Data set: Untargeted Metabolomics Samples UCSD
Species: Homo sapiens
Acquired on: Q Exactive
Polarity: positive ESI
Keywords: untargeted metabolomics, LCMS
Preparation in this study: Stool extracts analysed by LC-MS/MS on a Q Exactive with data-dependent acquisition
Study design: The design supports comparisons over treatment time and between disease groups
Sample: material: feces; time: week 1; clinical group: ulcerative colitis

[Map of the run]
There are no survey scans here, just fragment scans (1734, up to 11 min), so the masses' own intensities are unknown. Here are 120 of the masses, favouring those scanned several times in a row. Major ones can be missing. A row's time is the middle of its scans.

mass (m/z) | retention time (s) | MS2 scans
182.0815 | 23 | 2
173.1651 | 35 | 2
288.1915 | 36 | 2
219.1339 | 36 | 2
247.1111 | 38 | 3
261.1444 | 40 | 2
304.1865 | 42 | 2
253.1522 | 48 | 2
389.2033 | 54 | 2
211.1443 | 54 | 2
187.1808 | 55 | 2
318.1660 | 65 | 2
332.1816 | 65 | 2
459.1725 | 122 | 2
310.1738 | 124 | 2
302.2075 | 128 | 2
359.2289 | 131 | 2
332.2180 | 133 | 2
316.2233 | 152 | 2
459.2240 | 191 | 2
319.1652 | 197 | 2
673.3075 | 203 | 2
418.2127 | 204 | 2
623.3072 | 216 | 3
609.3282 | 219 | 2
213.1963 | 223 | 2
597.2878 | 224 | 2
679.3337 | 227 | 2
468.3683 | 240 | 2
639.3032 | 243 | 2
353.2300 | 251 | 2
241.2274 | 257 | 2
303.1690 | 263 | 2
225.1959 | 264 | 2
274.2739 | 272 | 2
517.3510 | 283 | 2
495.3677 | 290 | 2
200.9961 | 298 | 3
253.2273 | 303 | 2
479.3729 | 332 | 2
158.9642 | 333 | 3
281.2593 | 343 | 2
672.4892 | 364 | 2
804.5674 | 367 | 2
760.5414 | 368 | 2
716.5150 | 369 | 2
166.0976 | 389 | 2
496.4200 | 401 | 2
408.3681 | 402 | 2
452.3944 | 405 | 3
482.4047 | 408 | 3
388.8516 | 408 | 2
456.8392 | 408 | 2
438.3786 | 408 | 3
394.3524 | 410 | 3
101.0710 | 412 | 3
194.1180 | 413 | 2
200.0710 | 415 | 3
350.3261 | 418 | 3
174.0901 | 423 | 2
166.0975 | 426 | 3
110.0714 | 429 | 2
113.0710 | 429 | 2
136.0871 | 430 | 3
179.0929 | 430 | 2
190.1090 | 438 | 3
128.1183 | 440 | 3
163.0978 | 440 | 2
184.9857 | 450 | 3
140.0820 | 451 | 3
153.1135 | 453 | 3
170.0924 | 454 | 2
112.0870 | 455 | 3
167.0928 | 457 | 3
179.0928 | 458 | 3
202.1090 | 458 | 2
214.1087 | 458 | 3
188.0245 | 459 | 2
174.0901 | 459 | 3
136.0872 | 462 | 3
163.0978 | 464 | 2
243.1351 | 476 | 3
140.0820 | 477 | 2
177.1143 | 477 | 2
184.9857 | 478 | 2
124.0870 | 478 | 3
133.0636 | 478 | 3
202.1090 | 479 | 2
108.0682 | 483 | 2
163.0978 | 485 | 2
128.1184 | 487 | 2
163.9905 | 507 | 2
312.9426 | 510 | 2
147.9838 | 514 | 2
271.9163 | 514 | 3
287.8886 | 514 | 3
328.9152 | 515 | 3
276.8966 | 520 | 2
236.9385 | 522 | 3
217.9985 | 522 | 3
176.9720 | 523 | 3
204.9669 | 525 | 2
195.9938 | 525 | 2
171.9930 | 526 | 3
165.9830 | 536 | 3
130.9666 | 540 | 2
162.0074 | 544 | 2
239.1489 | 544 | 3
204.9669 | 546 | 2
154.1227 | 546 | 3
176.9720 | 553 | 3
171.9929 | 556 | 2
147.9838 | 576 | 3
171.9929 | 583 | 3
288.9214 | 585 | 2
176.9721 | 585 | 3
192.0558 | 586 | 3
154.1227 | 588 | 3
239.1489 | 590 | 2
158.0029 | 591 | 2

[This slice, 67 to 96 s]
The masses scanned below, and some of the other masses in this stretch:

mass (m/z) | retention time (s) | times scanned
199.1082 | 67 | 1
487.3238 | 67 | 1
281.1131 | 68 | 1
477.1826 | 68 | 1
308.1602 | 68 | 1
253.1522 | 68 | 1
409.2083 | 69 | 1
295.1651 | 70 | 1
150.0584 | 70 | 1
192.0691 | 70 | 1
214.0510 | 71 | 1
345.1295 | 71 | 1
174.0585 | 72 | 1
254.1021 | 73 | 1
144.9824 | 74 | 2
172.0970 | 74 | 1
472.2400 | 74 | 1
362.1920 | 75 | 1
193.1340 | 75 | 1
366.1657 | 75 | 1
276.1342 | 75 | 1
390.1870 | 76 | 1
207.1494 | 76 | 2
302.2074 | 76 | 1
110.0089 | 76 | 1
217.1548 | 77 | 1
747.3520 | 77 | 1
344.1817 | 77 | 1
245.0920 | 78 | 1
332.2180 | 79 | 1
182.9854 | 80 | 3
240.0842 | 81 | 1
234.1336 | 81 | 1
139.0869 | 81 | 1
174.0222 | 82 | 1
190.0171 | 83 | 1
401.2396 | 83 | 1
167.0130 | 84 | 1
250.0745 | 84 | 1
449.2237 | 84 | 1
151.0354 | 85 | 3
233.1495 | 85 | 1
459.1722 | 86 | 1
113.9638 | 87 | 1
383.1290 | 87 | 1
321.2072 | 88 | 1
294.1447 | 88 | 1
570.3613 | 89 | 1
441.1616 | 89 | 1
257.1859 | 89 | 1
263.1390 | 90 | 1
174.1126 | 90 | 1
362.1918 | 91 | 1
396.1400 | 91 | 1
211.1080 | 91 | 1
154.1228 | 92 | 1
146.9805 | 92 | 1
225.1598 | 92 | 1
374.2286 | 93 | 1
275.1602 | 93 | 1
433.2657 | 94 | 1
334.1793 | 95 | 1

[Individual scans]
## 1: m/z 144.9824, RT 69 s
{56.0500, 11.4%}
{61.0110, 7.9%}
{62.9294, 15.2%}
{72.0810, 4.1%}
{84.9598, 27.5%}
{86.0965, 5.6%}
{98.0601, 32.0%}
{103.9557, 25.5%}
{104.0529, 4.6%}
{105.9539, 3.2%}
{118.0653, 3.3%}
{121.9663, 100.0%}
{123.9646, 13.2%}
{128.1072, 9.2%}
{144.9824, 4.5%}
Likely inorganic or metal-containing ion. Confidence 0.80.

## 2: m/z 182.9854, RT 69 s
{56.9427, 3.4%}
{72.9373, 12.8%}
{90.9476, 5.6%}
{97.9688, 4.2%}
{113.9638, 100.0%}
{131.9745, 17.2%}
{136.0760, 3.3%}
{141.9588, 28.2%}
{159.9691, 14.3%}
Likely inorganic or metal-containing ion. Confidence 0.80.

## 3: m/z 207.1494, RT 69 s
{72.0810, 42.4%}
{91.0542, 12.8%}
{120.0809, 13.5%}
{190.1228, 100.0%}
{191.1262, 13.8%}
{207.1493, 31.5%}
C12H19N2O+; most likely C12H18N2O as [M+H]+. No structure assigned. Confidence 1.00. Likely class: Benzene and substituted derivatives.
Chance of each structure for C12H18N2O [M+H]+: 22% N-(4-aminobutyl)-2-phenylacetamide, NCCCCNC(=O)Cc1ccccc1 (in silico); 78% something else
Annotated peaks: 72.0810: C4H10N+; 91.0542: C7H7+; 120.0809: C8H10N+; 190.1228: C12H16NO+; 207.1493: precursor

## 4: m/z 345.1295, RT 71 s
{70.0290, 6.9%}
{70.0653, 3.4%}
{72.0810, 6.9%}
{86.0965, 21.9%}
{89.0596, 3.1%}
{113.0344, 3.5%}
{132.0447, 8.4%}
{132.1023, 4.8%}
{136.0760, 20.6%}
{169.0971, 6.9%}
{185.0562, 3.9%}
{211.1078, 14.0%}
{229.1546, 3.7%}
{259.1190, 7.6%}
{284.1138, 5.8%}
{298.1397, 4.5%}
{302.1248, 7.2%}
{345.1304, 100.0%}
Ion formula probably C14H21N2O8+. Confidence 0.80.
Annotated peaks: 70.0290: C3H4NO+; 70.0653: C4H8N+; 72.0810: C4H10N+; 86.0965: C5H12N+; 89.0596: C4H9O2+; 113.0344: C4H5N2O2+; 132.0447: C8H6NO+; 132.1023: C6H14NO2+; 136.0760: C8H10NO+; 169.0971: C8H13N2O2+; 185.0562: C7H9N2O4+; 211.1078: C10H15N2O3+; 229.1546: C11H21N2O3+; 284.1138: C13H18NO6+; 345.1304: precursor

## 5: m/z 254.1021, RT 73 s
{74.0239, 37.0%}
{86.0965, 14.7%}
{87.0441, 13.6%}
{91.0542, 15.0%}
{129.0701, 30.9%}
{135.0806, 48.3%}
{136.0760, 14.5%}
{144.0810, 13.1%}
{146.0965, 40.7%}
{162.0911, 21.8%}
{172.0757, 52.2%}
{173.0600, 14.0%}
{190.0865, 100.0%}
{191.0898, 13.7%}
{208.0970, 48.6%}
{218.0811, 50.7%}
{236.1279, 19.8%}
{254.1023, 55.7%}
C12H16NO5+; most likely C12H15NO5 as [M+H]+. No structure assigned. Confidence 0.98.
Chance of each structure for C12H15NO5 [M+H]+: 19% 4-amino-2-benzyl-2-hydroxypentanedioic acid, NC(CC(O)(Cc1ccccc1)C(=O)O)C(=O)O; 81% something else
Annotated peaks: 74.0239: C2H4NO2+; 86.0965: C5H12N+; 87.0441: C4H7O2+; 91.0542: C7H7+; 129.0701: C10H9+; 135.0806: C9H11O+; 136.0760: C8H10NO+; 144.0810: C10H10N+; 146.0965: C10H12N+; 162.0911: C10H12NO+; 172.0757: C11H10NO+; 173.0600: C11H9O2+; 190.0865: C11H12NO2+; 208.0970: C11H14NO3+; 218.0811: C12H12NO3+; 254.1023: precursor

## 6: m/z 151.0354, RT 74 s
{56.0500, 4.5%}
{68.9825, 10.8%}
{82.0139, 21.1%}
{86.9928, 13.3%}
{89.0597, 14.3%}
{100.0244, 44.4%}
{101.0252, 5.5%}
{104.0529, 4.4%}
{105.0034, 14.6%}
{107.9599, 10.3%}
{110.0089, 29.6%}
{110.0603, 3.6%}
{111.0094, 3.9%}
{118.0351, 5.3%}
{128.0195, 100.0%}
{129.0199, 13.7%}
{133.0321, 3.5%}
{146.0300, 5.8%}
Reads as magnesium adduct ion (MgC5H7N2O2+). Confidence 0.79.

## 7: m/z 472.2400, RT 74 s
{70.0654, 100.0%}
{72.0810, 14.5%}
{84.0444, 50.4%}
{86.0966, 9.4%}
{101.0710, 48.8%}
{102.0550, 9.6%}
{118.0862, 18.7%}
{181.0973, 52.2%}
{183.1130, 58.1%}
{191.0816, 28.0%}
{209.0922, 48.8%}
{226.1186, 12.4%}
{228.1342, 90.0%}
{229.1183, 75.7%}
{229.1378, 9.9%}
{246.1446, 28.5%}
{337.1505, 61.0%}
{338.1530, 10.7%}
C20H34N5O8+; most likely C20H33N5O8 as [M+H]+. No structure assigned. Confidence 0.99.
Chance of each structure for C20H33N5O8 [M+H]+: 17% CC(C)C(NC(=O)C(CCC(N)=O)NC(=O)C1CCCN1C(=O)C(N)CCC(=O)O)C(=O)O (in silico); 83% something else
Annotated peaks: 70.0654: C4H8N+; 72.0810: C4H10N+; 84.0444: C4H6NO+; 86.0966: C5H12N+; 101.0710: C4H9N2O+; 102.0550: C4H8NO2+; 118.0862: C5H12NO2+; 181.0973: C9H13N2O2+; 183.1130: C9H15N2O2+; 191.0816: C10H11N2O2+; 209.0922: C10H13N2O3+; 226.1186: C10H16N3O3+; 228.1342: C10H18N3O3+; 229.1183: C10H17N2O4+; 246.1446: C10H20N3O4+; 337.1505: C15H21N4O5+

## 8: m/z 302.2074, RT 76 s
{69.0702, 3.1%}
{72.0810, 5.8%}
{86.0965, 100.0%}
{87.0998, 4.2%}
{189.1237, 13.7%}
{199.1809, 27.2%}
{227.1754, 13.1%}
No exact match. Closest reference: Leucylvaline, CC(C)CC(N)C(=O)NC(C(=O)O)C(C)C ([M+H]+ 231.1703), shifted by +71.0371 (+C3H5NO). Likely C14H27N3O4, observed as [M+H]+. The formula is firmer than the structure.
Annotated peaks: 69.0702: C5H9+; 72.0810: C4H10N+; 86.0965: C5H12N+; 189.1237: C8H17N2O3+

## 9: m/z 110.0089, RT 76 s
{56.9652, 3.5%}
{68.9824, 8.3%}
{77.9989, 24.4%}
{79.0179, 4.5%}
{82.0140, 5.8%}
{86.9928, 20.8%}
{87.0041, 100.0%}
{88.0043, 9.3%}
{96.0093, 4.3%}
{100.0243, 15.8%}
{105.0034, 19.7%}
Reads as magnesium adduct ion (MgC3H4NO2+). Confidence 0.94.

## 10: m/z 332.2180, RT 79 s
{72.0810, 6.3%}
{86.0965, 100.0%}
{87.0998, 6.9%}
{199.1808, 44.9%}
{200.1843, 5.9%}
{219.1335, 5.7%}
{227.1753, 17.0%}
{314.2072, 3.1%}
C15H30N3O5+; most likely C15H29N3O5 as [M+H]+. No structure assigned. Confidence 0.97. Likely class: Polypeptides.
Chance of each structure for C15H29N3O5 [M+H]+: 9% Ile-Ile-Ser, CCC(C)C(N)C(=O)NC(C(=O)NC(CO)C(=O)O)C(C)CC; 8% Ile-Leu-Ser, CCC(C)C(N)C(=O)NC(CC(C)C)C(=O)NC(CO)C(=O)O; 7% Leu-Ile-Ser, CCC(C)C(NC(=O)C(N)CC(C)C)C(=O)NC(CO)C(=O)O; 5% Leu-Leu-Ser, CC(C)CC(N)C(=O)NC(CC(C)C)C(=O)NC(CO)C(=O)O; 71% something else
Annotated peaks: 72.0810: C4H10N+; 86.0965: C5H12N+; 199.1808: C11H23N2O+; 219.1335: C9H19N2O4+; 227.1753: C12H23N2O2+

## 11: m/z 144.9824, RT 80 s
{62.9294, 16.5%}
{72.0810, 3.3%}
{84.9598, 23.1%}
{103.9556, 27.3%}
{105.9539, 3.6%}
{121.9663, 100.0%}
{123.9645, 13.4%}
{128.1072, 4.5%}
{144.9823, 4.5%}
Likely inorganic or metal-containing ion. Confidence 0.80.

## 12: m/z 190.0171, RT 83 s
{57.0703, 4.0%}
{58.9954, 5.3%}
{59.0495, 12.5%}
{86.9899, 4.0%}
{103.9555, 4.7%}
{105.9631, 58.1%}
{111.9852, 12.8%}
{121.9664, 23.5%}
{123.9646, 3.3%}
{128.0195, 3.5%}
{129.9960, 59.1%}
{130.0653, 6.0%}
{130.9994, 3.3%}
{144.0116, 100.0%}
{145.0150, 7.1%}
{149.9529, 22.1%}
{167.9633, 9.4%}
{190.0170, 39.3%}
C6H8NO4S+; most likely C6H7NO4S as [M+H]+. No structure assigned. Confidence 0.92.
Chance of each structure for C6H7NO4S [M+H]+: 13% COC(=O)C1=NC(C(=O)O)CS1 (in silico); 10% Lanthionine ketimine, O=C(O)C1=NC(C(=O)O)CSC1; 9% O=C(O)CC1N=C(C(=O)O)CS1; 68% something else
Annotated peaks: 58.9954: C2H3S+; 59.0495: C3H7O+; 111.9852: C4H2NOS+; 129.9960: C4H4NO2S+; 144.0116: C5H6NO2S+; 190.0170: precursor

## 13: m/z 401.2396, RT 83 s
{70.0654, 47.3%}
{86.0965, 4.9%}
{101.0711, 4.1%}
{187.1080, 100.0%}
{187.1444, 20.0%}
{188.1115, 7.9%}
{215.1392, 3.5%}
C18H33N4O6+; most likely C18H32N4O6 as [M+H]+. No structure assigned. Confidence 1.00.
Chance of each structure for C18H32N4O6 [M+H]+: 8% CCC(C)C(NC(=O)C(N)C(C)O)C(=O)N1CCCC1C(=O)NC(C)C(=O)O (in silico); 6% CC(C)CC(NC(=O)C(N)C(C)O)C(=O)N1CCCC1C(=O)NC(C)C(=O)O (in silico); 86% something else
Annotated peaks: 70.0654: C4H8N+; 86.0965: C5H12N+; 101.0711: C4H9N2O+; 187.1080: C8H15N2O3+; 187.1444: C9H19N2O2+

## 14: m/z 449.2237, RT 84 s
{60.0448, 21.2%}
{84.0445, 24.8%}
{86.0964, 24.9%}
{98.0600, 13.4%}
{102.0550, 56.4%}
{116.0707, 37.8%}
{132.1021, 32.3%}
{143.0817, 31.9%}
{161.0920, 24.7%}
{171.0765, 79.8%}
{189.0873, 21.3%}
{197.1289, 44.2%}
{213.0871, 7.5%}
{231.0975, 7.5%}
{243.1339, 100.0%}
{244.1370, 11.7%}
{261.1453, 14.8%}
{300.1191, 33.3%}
C18H33N4O9+; most likely C18H32N4O9 as [M+H]+. No structure assigned. Confidence 0.95.
Chance of each structure for C18H32N4O9 [M+H]+: 12% CC(C)CC(NC(=O)C(CCC(=O)O)NC(=O)C(NC(=O)C(N)CO)C(C)O)C(=O)O (in silico); 3% CCC(C)C(NC(=O)C(CCC(=O)O)NC(=O)C(NC(=O)C(N)CO)C(C)O)C(=O)O (in silico); 85% something else
Annotated peaks: 60.0448: C2H6NO+; 84.0445: C4H6NO+; 86.0964: C5H12N+; 98.0600: C5H8NO+; 102.0550: C4H8NO2+; 116.0707: C5H10NO2+; 132.1021: C6H14NO2+; 143.0817: C6H11N2O2+; 161.0920: C6H13N2O3+; 171.0765: C7H11N2O3+; 189.0873: C7H13N2O4+; 197.1289: C10H17N2O2+; 213.0871: C9H13N2O4+; 231.0975: C9H15N2O5+; 243.1339: C11H19N2O4+; 261.1453: C11H21N2O5+; 300.1191: C12H18N3O6+

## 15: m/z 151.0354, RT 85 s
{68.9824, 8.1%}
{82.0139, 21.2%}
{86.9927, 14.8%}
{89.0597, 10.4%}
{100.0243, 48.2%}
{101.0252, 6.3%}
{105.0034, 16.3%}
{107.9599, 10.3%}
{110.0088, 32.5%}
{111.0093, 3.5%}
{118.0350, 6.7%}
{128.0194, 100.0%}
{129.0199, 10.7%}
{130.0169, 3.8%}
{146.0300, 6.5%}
Reads as magnesium adduct ion (MgC5H7N2O2+). Confidence 0.79.

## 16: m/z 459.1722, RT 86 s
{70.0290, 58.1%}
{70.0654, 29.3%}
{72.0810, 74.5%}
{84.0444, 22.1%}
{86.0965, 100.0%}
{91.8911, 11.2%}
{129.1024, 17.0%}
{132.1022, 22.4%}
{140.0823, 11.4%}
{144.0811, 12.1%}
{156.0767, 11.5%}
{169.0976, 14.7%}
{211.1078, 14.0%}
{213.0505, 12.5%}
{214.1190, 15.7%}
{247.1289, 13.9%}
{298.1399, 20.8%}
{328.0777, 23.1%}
Ion formula probably C18H27N4O10+. Confidence 0.61.
Annotated peaks: 70.0290: C3H4NO+; 70.0654: C4H8N+; 72.0810: C4H10N+; 84.0444: C4H6NO+; 86.0965: C5H12N+; 129.1024: C6H13N2O+; 132.1022: C6H14NO2+; 140.0823: C6H10N3O+; 144.0811: C10H10N+; 156.0767: C6H10N3O2+; 169.0976: C8H13N2O2+; 211.1078: C10H15N2O3+; 213.0505: C8H9N2O5+; 214.1190: C9H16N3O3+; 247.1289: C10H19N2O5+; 298.1399: C13H20N3O5+; 328.0777: C12H14N3O8+

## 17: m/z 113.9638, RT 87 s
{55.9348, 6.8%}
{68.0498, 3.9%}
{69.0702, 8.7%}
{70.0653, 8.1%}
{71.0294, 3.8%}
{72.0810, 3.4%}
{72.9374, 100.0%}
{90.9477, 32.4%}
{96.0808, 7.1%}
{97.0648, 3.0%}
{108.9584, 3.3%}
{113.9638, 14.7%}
Reads as iron adduct ion (FeC2H4NO+). Confidence 0.97.

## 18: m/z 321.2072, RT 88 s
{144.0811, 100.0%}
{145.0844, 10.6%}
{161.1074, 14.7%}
The ion is C20H25N4+. Confidence 1.00.
Annotated peaks: 144.0811: C10H10N+; 161.1074: C10H13N2+

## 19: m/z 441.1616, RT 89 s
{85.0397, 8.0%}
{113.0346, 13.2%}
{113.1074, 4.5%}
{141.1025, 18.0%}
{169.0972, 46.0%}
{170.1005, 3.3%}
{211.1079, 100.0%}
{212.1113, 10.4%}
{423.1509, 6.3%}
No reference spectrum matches. Tentative formulas, best first: C18H25N4O9+ 0.76. The first would be C18H24N4O9 as [M+H]+. Assuming C18H25N4O9+: fragment formulas: 423.1509 C18H23N4O8+, 211.1079 C10H15N2O3+, 169.0972 C8H13N2O2+, 141.1025 C7H13N2O+, 113.1074 C6H13N2+, 113.0346 C4H5N2O2+, 85.0397 C3H5N2O+.

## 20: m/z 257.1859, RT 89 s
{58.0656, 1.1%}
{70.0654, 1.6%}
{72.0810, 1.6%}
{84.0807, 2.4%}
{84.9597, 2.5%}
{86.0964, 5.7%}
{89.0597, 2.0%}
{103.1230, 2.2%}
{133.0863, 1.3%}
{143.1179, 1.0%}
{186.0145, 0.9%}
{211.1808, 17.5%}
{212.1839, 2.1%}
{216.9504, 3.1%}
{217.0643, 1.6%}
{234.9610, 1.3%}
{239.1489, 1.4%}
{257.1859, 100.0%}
The ion is C13H25N2O3+. Confidence 0.99.
Annotated peaks: 58.0656: C3H8N+; 70.0654: C4H8N+; 72.0810: C4H10N+; 84.0807: C5H10N+; 86.0964: C5H12N+; 103.1230: C5H15N2+; 143.1179: C7H15N2O+; 211.1808: C12H23N2O+; 257.1859: precursor

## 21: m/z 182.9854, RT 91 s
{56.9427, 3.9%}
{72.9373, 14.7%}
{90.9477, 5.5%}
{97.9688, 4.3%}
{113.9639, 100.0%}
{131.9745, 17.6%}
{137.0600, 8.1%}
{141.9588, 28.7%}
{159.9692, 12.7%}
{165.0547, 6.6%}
Likely inorganic or metal-containing ion. Confidence 0.80.

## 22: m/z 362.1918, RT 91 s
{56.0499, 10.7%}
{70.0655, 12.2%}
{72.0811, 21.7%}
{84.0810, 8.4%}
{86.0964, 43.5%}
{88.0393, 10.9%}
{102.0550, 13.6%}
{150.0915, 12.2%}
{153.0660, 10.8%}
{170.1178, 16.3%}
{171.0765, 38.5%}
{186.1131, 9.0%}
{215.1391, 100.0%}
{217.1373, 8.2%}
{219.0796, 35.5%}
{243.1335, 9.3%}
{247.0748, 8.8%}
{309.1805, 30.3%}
Ion formula probably C15H28N3O7+. Another ion of the same compound would help confirm this. Confidence 0.57.
Annotated peaks: 56.0499: C3H6N+; 70.0655: C4H8N+; 72.0811: C4H10N+; 84.0810: C5H10N+; 86.0964: C5H12N+; 88.0393: C3H6NO2+; 102.0550: C4H8NO2+; 150.0915: C9H12NO+; 153.0660: C7H9N2O2+; 170.1178: C9H16NO2+; 171.0765: C7H11N2O3+; 186.1131: C9H16NO3+; 215.1391: C10H19N2O3+; 243.1335: C11H19N2O4+

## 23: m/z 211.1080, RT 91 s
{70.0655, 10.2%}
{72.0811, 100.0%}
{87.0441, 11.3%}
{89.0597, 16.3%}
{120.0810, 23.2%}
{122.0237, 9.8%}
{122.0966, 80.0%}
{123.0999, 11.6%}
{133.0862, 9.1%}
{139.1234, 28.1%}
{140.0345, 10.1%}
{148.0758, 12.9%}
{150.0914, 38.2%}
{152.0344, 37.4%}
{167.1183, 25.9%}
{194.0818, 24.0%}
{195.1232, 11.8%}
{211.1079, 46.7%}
The ion is C10H15N2O3+. Confidence 0.99.
Annotated peaks: 70.0655: C4H8N+; 72.0811: C4H10N+; 87.0441: C4H7O2+; 89.0597: C4H9O2+; 120.0810: C8H10N+; 122.0237: C6H4NO2+; 122.0966: C8H12N+; 133.0862: C6H13O3+; 139.1234: C8H15N2+; 140.0345: C6H6NO3+; 148.0758: C9H10NO+; 150.0914: C9H12NO+; 152.0344: C7H6NO3+; 167.1183: C9H15N2O+; 194.0818: C10H12NO3+; 211.1079: precursor

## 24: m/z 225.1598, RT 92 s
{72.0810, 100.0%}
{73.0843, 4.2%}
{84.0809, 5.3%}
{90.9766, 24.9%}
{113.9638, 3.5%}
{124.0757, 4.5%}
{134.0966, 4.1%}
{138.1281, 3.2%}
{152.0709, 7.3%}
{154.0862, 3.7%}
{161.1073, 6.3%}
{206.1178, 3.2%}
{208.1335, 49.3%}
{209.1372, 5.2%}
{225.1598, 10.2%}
The ion is C12H21N2O2+. Confidence 0.99.
Annotated peaks: 72.0810: C4H10N+; 84.0809: C5H10N+; 124.0757: C7H10NO+; 134.0966: C9H12N+; 152.0709: C8H10NO2+; 161.1073: C10H13N2+; 208.1335: C12H18NO2+; 225.1598: precursor

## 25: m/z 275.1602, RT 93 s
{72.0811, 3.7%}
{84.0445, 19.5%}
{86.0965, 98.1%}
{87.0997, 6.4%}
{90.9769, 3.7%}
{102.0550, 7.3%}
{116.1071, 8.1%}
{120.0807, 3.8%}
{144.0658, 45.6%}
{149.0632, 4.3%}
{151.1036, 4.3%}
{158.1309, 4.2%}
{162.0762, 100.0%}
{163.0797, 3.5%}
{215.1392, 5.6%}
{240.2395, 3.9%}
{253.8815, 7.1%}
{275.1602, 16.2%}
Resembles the [M+H]+ spectrum of Isoleucylglutamate (CCC(C)C(N)C(=O)NC(CCC(=O)O)C(=O)O, m/z 261.1445); the precursor differs by +CH2. That gives C12H22N2O5 ([M+H]+). The scaffold is a hypothesis.
Annotated peaks: 84.0445: C4H6NO+; 86.0965: C5H12N+; 102.0550: C4H8NO2+; 120.0807: C8H10N+; 144.0658: C6H10NO3+; 162.0762: C6H12NO4+; 215.1392: C10H19N2O3+; 275.1602: precursor

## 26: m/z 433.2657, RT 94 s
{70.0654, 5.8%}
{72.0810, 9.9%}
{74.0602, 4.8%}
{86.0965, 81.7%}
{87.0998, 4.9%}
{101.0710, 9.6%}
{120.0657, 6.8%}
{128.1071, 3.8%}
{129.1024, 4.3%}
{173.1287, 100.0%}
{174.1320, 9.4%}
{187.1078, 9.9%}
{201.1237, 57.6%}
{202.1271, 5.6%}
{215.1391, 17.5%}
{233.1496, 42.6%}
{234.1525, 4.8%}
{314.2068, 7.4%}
C19H37N4O7+; most likely C19H36N4O7 as [M+H]+. No structure assigned. Confidence 0.99.
Chance of each structure for C19H36N4O7 [M+H]+: 8% CC(C)CC(NC(=O)C(NC(=O)C(N)C(C)O)C(C)C)C(=O)NC(C(=O)O)C(C)O (in silico); 3% CCC(C)C(NC(=O)C(NC(=O)C(N)C(C)O)C(C)C)C(=O)NC(C(=O)O)C(C)O (in silico); 89% something else
Annotated peaks: 70.0654: C4H8N+; 72.0810: C4H10N+; 74.0602: C3H8NO+; 86.0965: C5H12N+; 101.0710: C4H9N2O+; 120.0657: C4H10NO3+; 129.1024: C6H13N2O+; 173.1287: C8H17N2O2+; 187.1078: C8H15N2O3+; 201.1237: C9H17N2O3+; 215.1391: C10H19N2O3+; 233.1496: C10H21N2O4+; 314.2068: C15H28N3O4+

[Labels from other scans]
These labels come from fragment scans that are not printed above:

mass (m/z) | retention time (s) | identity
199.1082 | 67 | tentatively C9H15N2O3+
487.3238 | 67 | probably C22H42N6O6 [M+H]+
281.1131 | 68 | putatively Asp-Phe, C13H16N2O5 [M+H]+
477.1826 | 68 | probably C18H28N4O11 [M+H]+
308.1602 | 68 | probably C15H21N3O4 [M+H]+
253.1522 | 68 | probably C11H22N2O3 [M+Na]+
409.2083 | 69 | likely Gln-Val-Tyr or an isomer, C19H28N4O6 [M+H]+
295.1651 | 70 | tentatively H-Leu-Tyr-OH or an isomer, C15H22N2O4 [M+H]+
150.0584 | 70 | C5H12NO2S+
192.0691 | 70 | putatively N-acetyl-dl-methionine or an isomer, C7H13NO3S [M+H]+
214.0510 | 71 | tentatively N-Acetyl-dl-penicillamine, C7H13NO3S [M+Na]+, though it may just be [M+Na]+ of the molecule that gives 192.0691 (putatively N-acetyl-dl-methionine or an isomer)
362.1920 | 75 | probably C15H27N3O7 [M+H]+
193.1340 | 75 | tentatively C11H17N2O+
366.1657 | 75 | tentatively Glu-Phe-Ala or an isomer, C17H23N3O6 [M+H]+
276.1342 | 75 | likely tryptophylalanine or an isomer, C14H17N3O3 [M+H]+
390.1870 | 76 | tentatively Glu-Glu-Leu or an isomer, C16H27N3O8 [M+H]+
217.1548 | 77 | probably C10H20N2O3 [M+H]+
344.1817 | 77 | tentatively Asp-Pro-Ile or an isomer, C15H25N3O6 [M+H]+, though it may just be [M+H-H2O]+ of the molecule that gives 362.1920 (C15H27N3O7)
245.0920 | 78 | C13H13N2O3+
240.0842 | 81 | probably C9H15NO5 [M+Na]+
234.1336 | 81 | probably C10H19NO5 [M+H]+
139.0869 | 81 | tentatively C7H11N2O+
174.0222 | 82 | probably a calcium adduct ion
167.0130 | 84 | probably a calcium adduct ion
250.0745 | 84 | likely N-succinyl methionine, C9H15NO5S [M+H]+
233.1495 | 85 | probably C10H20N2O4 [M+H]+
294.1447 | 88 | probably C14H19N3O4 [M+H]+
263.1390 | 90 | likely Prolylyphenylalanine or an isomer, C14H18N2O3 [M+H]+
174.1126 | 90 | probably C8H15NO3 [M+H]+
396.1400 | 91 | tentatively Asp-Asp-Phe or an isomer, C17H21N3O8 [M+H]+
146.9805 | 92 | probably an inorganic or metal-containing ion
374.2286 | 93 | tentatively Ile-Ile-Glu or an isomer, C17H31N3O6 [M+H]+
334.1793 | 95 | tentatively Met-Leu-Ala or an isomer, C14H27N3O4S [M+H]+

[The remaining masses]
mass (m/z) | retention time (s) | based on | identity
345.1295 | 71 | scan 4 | tentatively C14H21N2O8+
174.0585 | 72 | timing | probably [M+H-H2O]+ of the molecule that gives 192.0691 (putatively N-acetyl-dl-methionine or an isomer)
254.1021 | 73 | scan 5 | probably C12H15NO5 [M+H]+
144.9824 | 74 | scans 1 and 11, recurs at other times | probably an inorganic or metal-containing ion (perhaps background, or a peak's tail)
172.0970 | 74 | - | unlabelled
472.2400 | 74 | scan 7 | probably C20H33N5O8 [M+H]+
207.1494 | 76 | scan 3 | probably C12H18N2O [M+H]+
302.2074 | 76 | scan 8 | probably C14H27N3O4 [M+H]+
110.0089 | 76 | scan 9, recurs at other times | probably a magnesium adduct ion (perhaps background, or a peak's tail)
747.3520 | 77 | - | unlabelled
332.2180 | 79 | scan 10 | probably C15H29N3O5 [M+H]+
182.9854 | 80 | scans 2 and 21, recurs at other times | probably an inorganic or metal-containing ion (perhaps background, or a peak's tail)
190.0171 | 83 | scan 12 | probably C6H7NO4S [M+H]+
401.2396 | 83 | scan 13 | probably C18H32N4O6 [M+H]+
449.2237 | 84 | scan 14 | probably C18H32N4O9 [M+H]+
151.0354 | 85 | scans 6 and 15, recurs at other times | probably a magnesium adduct ion (perhaps background, or a peak's tail)
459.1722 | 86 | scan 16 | tentatively C18H27N4O10+
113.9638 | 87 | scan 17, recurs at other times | probably an iron adduct ion (perhaps background, or a peak's tail)
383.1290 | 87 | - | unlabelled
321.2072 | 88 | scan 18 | C20H25N4+
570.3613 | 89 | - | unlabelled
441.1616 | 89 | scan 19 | unlabelled
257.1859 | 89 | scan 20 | C13H25N2O3+
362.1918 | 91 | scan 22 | tentatively C15H28N3O7+
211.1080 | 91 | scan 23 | C10H15N2O3+
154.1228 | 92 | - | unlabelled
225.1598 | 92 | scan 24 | C12H21N2O2+
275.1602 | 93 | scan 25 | probably C12H22N2O5 [M+H]+
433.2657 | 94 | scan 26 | probably C19H36N4O7 [M+H]+

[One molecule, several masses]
- At 70 s, 2 masses probably come from one molecule, putatively N-acetyl-dl-methionine or an isomer (C7H13NO3S): 192.0691 [M+H]+ and 174.0585 [M+H-H2O]+.